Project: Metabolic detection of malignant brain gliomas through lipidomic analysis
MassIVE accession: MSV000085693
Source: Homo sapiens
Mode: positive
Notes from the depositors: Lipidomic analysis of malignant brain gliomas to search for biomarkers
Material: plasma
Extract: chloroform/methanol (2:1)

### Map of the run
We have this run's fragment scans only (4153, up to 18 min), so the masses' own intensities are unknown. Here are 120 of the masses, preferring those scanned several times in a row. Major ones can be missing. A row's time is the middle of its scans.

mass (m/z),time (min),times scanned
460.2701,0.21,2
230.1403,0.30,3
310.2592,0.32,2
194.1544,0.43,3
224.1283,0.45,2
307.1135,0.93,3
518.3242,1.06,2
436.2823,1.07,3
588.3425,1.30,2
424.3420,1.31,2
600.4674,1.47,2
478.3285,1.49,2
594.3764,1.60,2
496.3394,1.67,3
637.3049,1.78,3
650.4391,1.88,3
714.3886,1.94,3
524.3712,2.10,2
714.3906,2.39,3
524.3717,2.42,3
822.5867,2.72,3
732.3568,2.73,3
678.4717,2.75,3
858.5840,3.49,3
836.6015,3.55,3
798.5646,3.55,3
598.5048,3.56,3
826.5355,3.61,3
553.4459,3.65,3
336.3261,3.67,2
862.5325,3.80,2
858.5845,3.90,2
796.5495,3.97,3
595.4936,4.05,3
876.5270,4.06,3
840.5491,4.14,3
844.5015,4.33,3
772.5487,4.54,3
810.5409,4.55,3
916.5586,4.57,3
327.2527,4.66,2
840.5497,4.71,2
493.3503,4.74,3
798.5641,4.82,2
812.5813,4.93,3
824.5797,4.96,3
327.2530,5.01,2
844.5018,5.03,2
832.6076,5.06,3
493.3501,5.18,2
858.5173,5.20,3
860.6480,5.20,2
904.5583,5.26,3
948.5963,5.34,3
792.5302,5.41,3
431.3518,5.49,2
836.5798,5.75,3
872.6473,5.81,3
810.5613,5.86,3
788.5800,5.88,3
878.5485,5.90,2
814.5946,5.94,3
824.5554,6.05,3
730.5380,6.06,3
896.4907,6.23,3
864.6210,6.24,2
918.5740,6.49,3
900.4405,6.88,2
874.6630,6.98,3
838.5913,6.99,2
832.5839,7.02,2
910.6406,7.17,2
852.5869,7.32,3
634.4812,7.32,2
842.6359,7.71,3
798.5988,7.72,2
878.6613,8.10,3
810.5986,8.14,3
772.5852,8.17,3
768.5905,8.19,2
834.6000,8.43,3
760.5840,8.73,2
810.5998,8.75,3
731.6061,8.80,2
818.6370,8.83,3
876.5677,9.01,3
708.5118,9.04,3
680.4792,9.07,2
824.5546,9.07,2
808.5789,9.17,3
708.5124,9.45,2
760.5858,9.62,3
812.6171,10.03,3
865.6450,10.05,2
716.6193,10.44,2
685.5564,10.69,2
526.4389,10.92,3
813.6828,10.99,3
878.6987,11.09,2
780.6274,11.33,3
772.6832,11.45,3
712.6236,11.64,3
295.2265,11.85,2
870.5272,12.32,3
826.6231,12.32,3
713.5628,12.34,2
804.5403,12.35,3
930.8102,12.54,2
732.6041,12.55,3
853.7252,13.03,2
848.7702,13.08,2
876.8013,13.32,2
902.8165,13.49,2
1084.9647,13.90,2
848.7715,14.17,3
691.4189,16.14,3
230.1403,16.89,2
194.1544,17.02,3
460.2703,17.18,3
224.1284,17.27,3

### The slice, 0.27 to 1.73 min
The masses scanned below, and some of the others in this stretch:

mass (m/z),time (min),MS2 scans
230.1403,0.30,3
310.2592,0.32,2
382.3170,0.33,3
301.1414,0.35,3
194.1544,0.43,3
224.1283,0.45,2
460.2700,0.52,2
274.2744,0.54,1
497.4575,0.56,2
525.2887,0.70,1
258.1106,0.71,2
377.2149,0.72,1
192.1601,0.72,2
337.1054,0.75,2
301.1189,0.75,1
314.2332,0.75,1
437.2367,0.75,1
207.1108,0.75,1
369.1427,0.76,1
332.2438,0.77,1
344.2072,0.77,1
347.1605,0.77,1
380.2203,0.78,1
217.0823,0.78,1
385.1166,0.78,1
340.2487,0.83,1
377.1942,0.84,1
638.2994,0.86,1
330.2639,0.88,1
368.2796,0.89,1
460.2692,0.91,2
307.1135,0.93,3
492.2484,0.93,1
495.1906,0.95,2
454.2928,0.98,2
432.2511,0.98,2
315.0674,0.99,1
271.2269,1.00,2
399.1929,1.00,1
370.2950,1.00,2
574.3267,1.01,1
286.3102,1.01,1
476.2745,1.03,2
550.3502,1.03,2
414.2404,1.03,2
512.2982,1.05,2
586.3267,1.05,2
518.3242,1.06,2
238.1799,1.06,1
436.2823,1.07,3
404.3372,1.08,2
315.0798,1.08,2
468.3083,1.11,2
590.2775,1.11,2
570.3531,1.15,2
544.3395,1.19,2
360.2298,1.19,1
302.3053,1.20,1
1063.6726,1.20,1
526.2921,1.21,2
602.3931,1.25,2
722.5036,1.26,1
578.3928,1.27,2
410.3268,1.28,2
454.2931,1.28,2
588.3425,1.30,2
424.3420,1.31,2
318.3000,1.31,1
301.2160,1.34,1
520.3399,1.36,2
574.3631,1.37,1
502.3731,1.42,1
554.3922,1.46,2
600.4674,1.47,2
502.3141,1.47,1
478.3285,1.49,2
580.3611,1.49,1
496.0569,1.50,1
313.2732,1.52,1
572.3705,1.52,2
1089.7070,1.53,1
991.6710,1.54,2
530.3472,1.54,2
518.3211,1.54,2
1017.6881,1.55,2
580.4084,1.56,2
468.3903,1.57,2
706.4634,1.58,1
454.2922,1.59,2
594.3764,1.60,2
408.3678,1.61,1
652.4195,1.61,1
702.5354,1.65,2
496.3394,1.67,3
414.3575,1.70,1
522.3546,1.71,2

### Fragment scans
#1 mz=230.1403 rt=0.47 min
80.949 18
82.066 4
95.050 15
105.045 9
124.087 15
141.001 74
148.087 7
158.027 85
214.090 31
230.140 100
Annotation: Best ion formula, uncertain: C11H20NO4+. A better scan would help confirm this. Much of the strong signal is not assigned to this ion.

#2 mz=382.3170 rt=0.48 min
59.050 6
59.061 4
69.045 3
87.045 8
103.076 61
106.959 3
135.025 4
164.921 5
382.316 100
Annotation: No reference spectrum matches. No formula scored well. Low-mass fragments fit 87.045 C4H7O2+, 69.045 C3H5N2+, 59.061 C2H7N2+, 59.050 C3H7O+.

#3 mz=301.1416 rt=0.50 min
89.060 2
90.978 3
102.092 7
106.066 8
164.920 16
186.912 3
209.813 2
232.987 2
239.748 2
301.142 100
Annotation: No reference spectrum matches. No formula scored well. Low-mass fragments fit 106.066 C7H8N+, 102.092 C5H12NO+, 89.060 C4H9O2+. Often a marker: 89.060 (polyethylene glycol unit); isomers are possible.

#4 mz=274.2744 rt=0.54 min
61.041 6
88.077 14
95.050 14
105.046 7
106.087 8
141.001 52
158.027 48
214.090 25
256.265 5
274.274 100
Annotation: The ion is C16H36NO2+.

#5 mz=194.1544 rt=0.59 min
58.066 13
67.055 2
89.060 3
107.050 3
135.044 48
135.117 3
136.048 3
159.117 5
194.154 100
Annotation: Likely formula C12H19NO ([M+H]+, ion C12H20NO+).

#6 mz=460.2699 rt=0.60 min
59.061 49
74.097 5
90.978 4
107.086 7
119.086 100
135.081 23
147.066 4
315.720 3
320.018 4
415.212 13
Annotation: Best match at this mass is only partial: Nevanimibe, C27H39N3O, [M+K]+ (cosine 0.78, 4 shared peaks). No formula scored well. Precursor loses C2H7N to 415.212. Low-mass fragments fit 119.086 C9H11+, 107.086 C8H11+, 59.061 C2H7N2+.

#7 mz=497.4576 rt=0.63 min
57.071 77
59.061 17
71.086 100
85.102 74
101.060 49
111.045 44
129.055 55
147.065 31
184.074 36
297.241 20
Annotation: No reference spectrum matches. Formula candidates: C31H61O4+, score 0.83. The first would be C31H60O4 as [M+H]+. If C31H61O4+: assigned product ions: 147.065 C6H11O4+, 129.055 C6H9O3+, 111.045 C6H7O2+, 101.060 C5H9O2+, 85.102 C6H13+, 71.086 C5H11+, 57.071 C4H9+.

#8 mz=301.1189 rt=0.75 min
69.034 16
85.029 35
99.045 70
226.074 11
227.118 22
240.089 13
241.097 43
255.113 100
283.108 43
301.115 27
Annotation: The ion is C16H17N2O4+.
Fragment ions:
  69.034: C4H5O+
  85.029: C4H5O2+
  99.045: C5H7O2+
  226.074: C13H10N2O2+•
  227.118: C14H15N2O+ loss of C2H2O3
  240.089: C14H12N2O2+•
  241.097: C14H13N2O2+ loss of C2H4O2
  255.113: C15H15N2O2+ loss of CH2O2
  283.108: C16H15N2O3+ loss of H2O

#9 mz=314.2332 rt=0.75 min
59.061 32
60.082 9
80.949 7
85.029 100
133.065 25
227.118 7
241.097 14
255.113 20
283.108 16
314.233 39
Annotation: The ion is C17H32NO4+. Class: Fatty Acyls.
Fragment ions:
  60.082: C3H10N+
  85.029: C4H5O2+
  133.065: C9H9O+
  314.233: C17H32NO4+ precursor

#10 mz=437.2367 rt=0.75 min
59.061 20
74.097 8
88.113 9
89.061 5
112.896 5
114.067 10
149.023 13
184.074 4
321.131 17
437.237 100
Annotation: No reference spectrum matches. No formula scored well. Low-mass fragments fit 89.061 C4H9O2+, 88.113 C5H14N+, 74.097 C4H12N+, 59.061 C2H7N2+. Often a marker: 89.061 (polyethylene glycol unit); isomers are possible.

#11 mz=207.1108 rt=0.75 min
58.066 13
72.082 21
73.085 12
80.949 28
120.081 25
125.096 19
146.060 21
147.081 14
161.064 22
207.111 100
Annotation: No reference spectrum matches. No formula scored well. Low-mass fragments fit 72.082 C4H10N+, 58.066 C3H8N+.

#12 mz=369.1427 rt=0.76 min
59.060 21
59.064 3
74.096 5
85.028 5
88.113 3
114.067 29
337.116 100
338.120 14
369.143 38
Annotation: Likely formula C18H22N2O5 ([M+Na]+, ion C18H22N2NaO5+). Another ion of the same compound would help confirm this.
Fragment ions:
  59.060: C2H7N2+
  74.096: C4H12N+
  85.028: C4H5O2+
  337.116: C17H18N2NaO4+ loss of CH4O
  369.143: C18H22N2NaO5+ precursor

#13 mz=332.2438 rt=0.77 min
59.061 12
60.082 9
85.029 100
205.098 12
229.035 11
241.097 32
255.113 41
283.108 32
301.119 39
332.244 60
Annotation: [M+H]+ of CAR 10:0;O, C17H33NO5 (rule-based lipid annotation).
Fragment ions:
  60.082: C3H10N+
  85.029: C4H5O2+
  332.244: C17H34NO5+ precursor

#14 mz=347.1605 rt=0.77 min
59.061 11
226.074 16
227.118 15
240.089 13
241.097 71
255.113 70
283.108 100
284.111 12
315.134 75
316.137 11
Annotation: Elutes with scan 12, and together they fit one molecule, C18H22N2O5, as [M+Na]+ there and [M+H]+ here. That would make the ion C18H23N2O5+.
Fragment ions:
  59.061: C2H7N2+
  226.074: C10H12NO5+
  227.118: C14H15N2O+
  240.089: C11H14NO5+
  241.097: C14H13N2O2+
  255.113: C15H15N2O2+ loss of C3H8O3
  283.108: C16H15N2O3+
  315.134: C17H19N2O4+ loss of CH4O

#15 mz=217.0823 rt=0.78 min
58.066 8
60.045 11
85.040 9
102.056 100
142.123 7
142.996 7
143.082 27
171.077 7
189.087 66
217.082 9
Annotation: Likely formula C8H12N2O5 ([M+H]+, ion C8H13N2O5+). Class: Carboxylic acids and derivatives.
Fragment ions:
  58.066: C3H8N+
  60.045: C2H6NO+
  85.040: C3H5N2O+
  102.056: C4H8NO2+
  143.082: C6H11N2O2+ loss of C2H2O3
  171.077: C7H11N2O3+ loss of CH2O2
  189.087: C7H13N2O4+ loss of CO
  217.082: C8H13N2O5+ precursor
Structure candidates, most likely first:
  2-[4-(carboxymethyl)-3-oxopiperazin-1-yl]acetic acid, O=C(O)CN1CCN(CC(=O)O)C(=O)C1 as [M+H]+ (0.09)
  Ethylenediaminetriacetic acid, O=C(O)CNCCN(CC(=O)O)CC(=O)O as [M+H-H2O]+ (0.03)
  not listed (0.88)

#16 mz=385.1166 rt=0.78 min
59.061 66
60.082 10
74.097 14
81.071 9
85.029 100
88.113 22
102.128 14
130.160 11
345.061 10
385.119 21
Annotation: Elutes with scan 12, and together they fit one molecule, C18H22N2O5, as [M+Na]+ there and [M+K]+ here. The ion is then C18H22KN2O5+.
Fragment ions:
  59.061: C2H7N2+
  60.082: C3H10N+
  74.097: C4H12N+
  81.071: C6H9+
  85.029: C4H5O2+
  88.113: C5H14N+
  102.128: C6H16N+
  385.119: C18H22KN2O5+ precursor

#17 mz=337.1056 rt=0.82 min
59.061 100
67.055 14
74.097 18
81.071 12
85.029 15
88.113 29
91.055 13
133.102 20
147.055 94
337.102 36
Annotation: Best ion formula, uncertain: C20H17O5+. This spectrum alone may not be enough to confirm it. Much of the strong signal is not assigned to this ion.

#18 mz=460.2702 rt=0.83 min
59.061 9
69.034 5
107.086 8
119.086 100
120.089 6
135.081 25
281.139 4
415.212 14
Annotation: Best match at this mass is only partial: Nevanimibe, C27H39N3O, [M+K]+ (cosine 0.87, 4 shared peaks). No formula scored well. Low-mass fragments fit 119.086 C9H11+, 107.086 C8H11+, 59.061 C2H7N2+.

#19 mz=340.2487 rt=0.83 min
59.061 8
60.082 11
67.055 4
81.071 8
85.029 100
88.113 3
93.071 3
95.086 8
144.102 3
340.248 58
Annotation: Level 3: CAR 12:2 | C19H33NO4 | [M+H]+. Double-bond position and branching are not determined.
Fragment ions:
  60.082: C3H10N+
  67.055: C5H7+
  81.071: C6H9+
  85.029: C4H5O2+
  95.086: C7H11+
  340.248: C19H34NO4+ precursor

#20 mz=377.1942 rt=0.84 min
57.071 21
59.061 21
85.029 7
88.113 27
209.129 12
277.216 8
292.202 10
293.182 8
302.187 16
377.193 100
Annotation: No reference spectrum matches. No formula scored well. Low-mass fragments fit 88.113 C5H14N+, 85.029 C4H5O2+, 59.061 C2H7N2+, 57.071 C4H9+.

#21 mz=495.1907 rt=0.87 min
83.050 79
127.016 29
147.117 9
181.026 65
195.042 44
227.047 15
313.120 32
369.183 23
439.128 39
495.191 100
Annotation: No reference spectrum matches. Formula candidates: C21H37O9P2+, score 0.28. Precursor loses C4H8 to 439.128. Low-mass fragments fit 147.117 C11H15+, 83.050 C5H7O+.

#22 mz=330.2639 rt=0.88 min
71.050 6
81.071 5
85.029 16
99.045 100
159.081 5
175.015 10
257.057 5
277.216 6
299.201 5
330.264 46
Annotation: The ion is C18H36NO4+. Class: Fatty Acyls.
Fragment ions:
  71.050: C4H7O+
  81.071: C6H9+
  85.029: C4H5O2+
  99.045: C5H7O2+
  159.081: C11H11O+
  277.216: C18H29O2+ loss of 2 H2O + NH3
  330.264: C18H36NO4+ precursor

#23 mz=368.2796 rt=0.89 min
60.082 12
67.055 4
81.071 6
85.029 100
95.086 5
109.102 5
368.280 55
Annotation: Level 3: CAR 14:2 | C21H37NO4 | [M+H]+. Double-bond position and branching are not determined.
Fragment ions:
  60.082: C3H10N+
  67.055: C5H7+
  81.071: C6H9+
  85.029: C4H5O2+
  95.086: C7H11+
  109.102: C8H13+
  368.280: C21H38NO4+ precursor

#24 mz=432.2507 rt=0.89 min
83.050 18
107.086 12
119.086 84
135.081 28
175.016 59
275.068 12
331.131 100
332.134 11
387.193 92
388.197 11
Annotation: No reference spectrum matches. Formula candidates: C21H39NO6P+, score 0.28. Precursor loses C2H7N to 387.193. Low-mass fragments fit 119.086 C9H11+, 107.086 C8H11+, 83.050 C5H7O+.

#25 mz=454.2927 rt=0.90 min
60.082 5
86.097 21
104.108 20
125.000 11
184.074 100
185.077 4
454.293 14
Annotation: Level 3: LPC 13:0 | C21H44NO7P | [M+H]+.
Fragment ions:
  60.082: C3H10N+
  86.097: C5H12N+
  104.108: C5H14NO+
  125.000: C2H6O4P+
  454.293: C21H45NO7P+ precursor

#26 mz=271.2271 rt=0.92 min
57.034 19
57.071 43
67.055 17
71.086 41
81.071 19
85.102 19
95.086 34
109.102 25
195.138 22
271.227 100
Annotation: A weak lead: MG 13:0, C16H32O4, [M+H-H2O]+.
Fragment ions:
  57.034: C3H5O+
  57.071: C4H9+
  67.055: C5H7+
  71.086: C5H11+
  81.071: C6H9+
  85.102: C6H13+
  95.086: C7H11+
  109.102: C8H13+
  271.227: C16H31O3+ precursor

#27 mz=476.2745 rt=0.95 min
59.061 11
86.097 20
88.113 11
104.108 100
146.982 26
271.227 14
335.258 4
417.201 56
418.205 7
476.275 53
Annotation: Elutes with scan 25, and together they fit one molecule, C21H44NO7P, as [M+H]+ there and [M+Na]+ here. A weak lead: LPC 13:0, C21H44NO7P, [M+Na]+.
Fragment ions:
  86.097: C5H12N+
  88.113: C5H14N+
  104.108: C5H14NO+
  146.982: C2H5NaO4P+
  271.227: C16H31O3+
  417.201: C18H35NaO7P+ loss of C3H9N
  476.275: C21H44NNaO7P+ precursor

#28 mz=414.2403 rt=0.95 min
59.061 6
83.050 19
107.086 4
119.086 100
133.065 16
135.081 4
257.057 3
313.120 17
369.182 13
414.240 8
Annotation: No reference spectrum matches. Formula candidates: C21H37NO5P+, score 0.22; C23H32N3O4+, score 0.09. Precursor loses C2H7N to 369.182. Low-mass fragments fit 119.086 C9H11+, 83.050 C5H7O+, 59.061 C2H7N2+.

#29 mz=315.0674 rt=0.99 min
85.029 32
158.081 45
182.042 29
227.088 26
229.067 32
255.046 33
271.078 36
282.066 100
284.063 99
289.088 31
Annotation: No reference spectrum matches. No formula scored well. Precursor loses CO2 to 271.078, C2H4O2 to 255.046, C3H2O3 to 229.067. Low-mass fragments fit 85.029 C4H5O2+.

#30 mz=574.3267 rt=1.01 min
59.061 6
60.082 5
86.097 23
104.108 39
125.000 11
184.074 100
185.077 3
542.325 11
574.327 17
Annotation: The ion is C26H54ClNO8P+. Class: Glycerophospholipids.
Fragment ions:
  60.082: C3H10N+
  86.097: C5H12N+
  104.108: C5H14NO+
  574.327: C26H54ClNO8P+ precursor
Structure candidates for C26H54ClNO8P [M]+, most likely first:
  CCCCCCCCC(O)C(Cl)CCCCCCCC(=O)OC(CO)CO[P+]([O-])(O)OCC[N+](C)(C)C (0.14)
  not listed (0.86)

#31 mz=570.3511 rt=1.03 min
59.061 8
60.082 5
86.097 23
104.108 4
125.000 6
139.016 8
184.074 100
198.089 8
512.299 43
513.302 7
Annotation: Best ion formula, uncertain: C30H53NO7P+. A better scan would help confirm this.
Fragment ions:
  60.082: C3H10N+
  86.097: C5H12N+
  125.000: C2H6O4P+
  139.016: C3H8O4P+
  198.089: C6H17NO4P+

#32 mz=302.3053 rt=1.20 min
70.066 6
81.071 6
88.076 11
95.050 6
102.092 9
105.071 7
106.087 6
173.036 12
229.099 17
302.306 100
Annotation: Best ion formula, uncertain: C18H40NO2+.

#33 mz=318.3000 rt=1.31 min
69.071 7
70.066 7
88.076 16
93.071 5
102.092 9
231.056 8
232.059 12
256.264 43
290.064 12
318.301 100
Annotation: Best ion formula, uncertain: C18H40NO3+.
Fragment ions:
  69.071: C5H9+
  70.066: C4H8N+
  88.076: C4H10NO+
  93.071: C7H9+
  102.092: C5H12NO+
  256.264: C16H34NO+ loss of C2H6O2
  318.301: C18H40NO3+ precursor

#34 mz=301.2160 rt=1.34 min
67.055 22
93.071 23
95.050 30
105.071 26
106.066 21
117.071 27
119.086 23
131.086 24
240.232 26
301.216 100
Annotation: The ion is C20H29O2+.
Fragment ions:
  67.055: C5H7+
  93.071: C7H9+
  95.050: C6H7O+
  105.071: C8H9+
  117.071: C9H9+
  119.086: C9H11+
  131.086: C10H11+
  301.216: C20H29O2+ precursor

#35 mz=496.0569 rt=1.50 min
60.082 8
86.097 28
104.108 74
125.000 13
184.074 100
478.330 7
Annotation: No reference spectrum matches. No formula scored well. Low-mass fragments fit 104.108 C5H14NO+, 86.097 C5H12N+, 60.082 C3H10N+. Often a marker: 104.108 (choline); isomers are possible.

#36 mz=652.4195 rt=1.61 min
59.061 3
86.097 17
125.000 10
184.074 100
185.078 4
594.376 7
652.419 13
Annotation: The ion is C32H63NO10P+. Class: Glycerophospholipids.
Fragment ions:
  86.097: C5H12N+
  125.000: C2H6O4P+
  594.376: C29H57NO9P+ loss of C3H6O
  652.419: C32H63NO10P+ precursor

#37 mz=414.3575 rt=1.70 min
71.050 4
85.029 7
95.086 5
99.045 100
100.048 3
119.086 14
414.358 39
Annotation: The ion is C24H48NO4+.
Fragment ions:
  71.050: C4H7O+
  85.029: C4H5O2+
  95.086: C7H11+
  99.045: C5H7O2+
  119.086: C9H11+
  414.358: C24H48NO4+ precursor

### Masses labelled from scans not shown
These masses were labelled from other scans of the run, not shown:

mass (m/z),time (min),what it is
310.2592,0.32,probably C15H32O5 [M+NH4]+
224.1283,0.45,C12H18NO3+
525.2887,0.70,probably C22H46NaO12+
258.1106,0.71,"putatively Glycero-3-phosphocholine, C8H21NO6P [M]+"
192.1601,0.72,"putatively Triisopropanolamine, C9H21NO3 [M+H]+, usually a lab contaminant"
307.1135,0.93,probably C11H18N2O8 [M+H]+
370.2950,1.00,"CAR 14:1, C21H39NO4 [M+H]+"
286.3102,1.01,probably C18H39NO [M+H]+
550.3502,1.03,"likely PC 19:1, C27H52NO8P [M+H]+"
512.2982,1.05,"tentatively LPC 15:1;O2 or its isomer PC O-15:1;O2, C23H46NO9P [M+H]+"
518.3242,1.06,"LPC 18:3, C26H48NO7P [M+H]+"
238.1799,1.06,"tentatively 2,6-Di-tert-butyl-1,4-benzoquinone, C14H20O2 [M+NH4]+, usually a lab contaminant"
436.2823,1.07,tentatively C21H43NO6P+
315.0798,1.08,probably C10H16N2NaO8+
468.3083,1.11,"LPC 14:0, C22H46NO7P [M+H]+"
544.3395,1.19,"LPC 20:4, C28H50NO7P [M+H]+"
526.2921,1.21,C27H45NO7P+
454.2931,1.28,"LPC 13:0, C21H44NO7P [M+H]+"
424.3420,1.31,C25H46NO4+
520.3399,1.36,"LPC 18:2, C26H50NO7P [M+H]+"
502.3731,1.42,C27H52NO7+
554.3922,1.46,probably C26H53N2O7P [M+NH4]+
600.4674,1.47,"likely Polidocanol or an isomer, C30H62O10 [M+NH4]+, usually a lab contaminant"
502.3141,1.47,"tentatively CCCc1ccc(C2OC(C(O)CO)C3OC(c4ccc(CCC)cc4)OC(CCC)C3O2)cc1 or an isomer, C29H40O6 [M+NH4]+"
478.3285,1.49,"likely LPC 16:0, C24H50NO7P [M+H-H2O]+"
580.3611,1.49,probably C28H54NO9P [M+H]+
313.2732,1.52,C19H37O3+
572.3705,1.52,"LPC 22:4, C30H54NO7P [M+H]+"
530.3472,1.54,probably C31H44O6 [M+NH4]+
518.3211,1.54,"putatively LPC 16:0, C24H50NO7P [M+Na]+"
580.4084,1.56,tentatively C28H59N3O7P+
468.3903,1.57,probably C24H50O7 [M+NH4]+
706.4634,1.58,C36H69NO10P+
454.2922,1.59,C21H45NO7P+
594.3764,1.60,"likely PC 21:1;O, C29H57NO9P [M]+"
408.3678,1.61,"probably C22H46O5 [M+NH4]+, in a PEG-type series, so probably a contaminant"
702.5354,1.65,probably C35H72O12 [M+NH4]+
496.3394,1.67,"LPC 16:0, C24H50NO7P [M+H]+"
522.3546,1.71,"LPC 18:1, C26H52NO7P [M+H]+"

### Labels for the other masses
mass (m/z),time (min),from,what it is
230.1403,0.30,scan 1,tentatively C11H20NO4+ (the spectrum may be mixed)
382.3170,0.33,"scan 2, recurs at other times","not assigned (perhaps background, or a peak's tail)"
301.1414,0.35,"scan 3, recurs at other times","not assigned (perhaps background, or a peak's tail)"
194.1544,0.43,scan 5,probably C12H19NO [M+H]+
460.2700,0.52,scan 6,not assigned
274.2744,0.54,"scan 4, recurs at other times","probably C16H36NO2+ (perhaps background, or a peak's tail)"
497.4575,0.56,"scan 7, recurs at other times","not assigned (perhaps background, or a peak's tail)"
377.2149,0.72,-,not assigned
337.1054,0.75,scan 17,tentatively C20H17O5+ (the spectrum may be mixed)
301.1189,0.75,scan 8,C16H17N2O4+
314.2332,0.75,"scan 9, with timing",probably [M+H-H2O]+ of the molecule that gives 332.2438 (CAR 10:0;O)
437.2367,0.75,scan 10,not assigned
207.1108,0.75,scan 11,not assigned
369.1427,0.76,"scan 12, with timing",probably [M+Na]+ of the molecule that gives 347.1605 (C18H22N2O5)
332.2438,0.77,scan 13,"CAR 10:0;O, C17H33NO5 [M+H]+"
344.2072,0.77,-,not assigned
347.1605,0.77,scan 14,probably C18H22N2O5 [M+H]+
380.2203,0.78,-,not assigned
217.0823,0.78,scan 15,probably C8H12N2O5 [M+H]+
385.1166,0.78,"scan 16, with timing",probably [M+K]+ of the molecule that gives 347.1605 (C18H22N2O5)
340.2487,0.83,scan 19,"CAR 12:2, C19H33NO4 [M+H]+"
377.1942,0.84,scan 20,not assigned
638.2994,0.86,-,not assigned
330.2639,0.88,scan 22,C18H36NO4+
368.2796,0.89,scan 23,"CAR 14:2, C21H37NO4 [M+H]+"
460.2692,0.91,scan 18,not assigned
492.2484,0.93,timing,probably [M+K]+ of the molecule that gives 454.2928 (LPC 13:0)
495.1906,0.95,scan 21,not assigned
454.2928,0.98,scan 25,"LPC 13:0, C21H44NO7P [M+H]+"
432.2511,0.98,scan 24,not assigned
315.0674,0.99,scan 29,not assigned
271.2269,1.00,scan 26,"tentatively MG 13:0, C16H32O4 [M+H-H2O]+, often an added standard"
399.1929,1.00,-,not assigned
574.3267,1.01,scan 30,C26H54ClNO8P+
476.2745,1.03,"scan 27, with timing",probably [M+Na]+ of the molecule that gives 454.2928 (LPC 13:0)
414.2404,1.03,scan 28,not assigned
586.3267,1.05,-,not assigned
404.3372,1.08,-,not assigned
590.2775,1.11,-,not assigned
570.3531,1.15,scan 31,tentatively C30H53NO7P+
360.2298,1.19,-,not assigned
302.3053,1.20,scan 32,tentatively C18H40NO2+
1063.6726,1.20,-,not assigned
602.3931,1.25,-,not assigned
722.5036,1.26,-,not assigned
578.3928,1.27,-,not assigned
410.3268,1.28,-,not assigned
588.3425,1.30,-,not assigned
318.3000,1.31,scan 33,tentatively C18H40NO3+
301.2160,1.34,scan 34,C20H29O2+
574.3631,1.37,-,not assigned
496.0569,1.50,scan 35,not assigned
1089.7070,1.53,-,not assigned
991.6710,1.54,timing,probably [2M+H]+ of the molecule that gives 518.3211 (putatively LPC 16:0)
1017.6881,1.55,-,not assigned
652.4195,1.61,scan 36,C32H63NO10P+
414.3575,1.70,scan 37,C24H48NO4+

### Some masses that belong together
- At 0.77 min, 2 masses probably come from one molecule, CAR 10:0;O (C17H33NO5): 332.2438 [M+H]+ and 314.2332 [M+H-H2O]+.
- At 0.77 min, 3 masses probably come from one molecule, C18H22N2O5: 347.1605 [M+H]+, 369.1427 [M+Na]+ and 385.1166 [M+K]+.
- At 0.98 min, 3 masses probably come from one molecule, LPC 13:0 (C21H44NO7P): 454.2928 [M+H]+, 476.2745 [M+Na]+ and 492.2484 [M+K]+.
- At 1.54 min, 2 masses probably come from one molecule, putatively LPC 16:0 (C24H50NO7P): 518.3211 [M+Na]+ and 991.6710 [2M+H]+.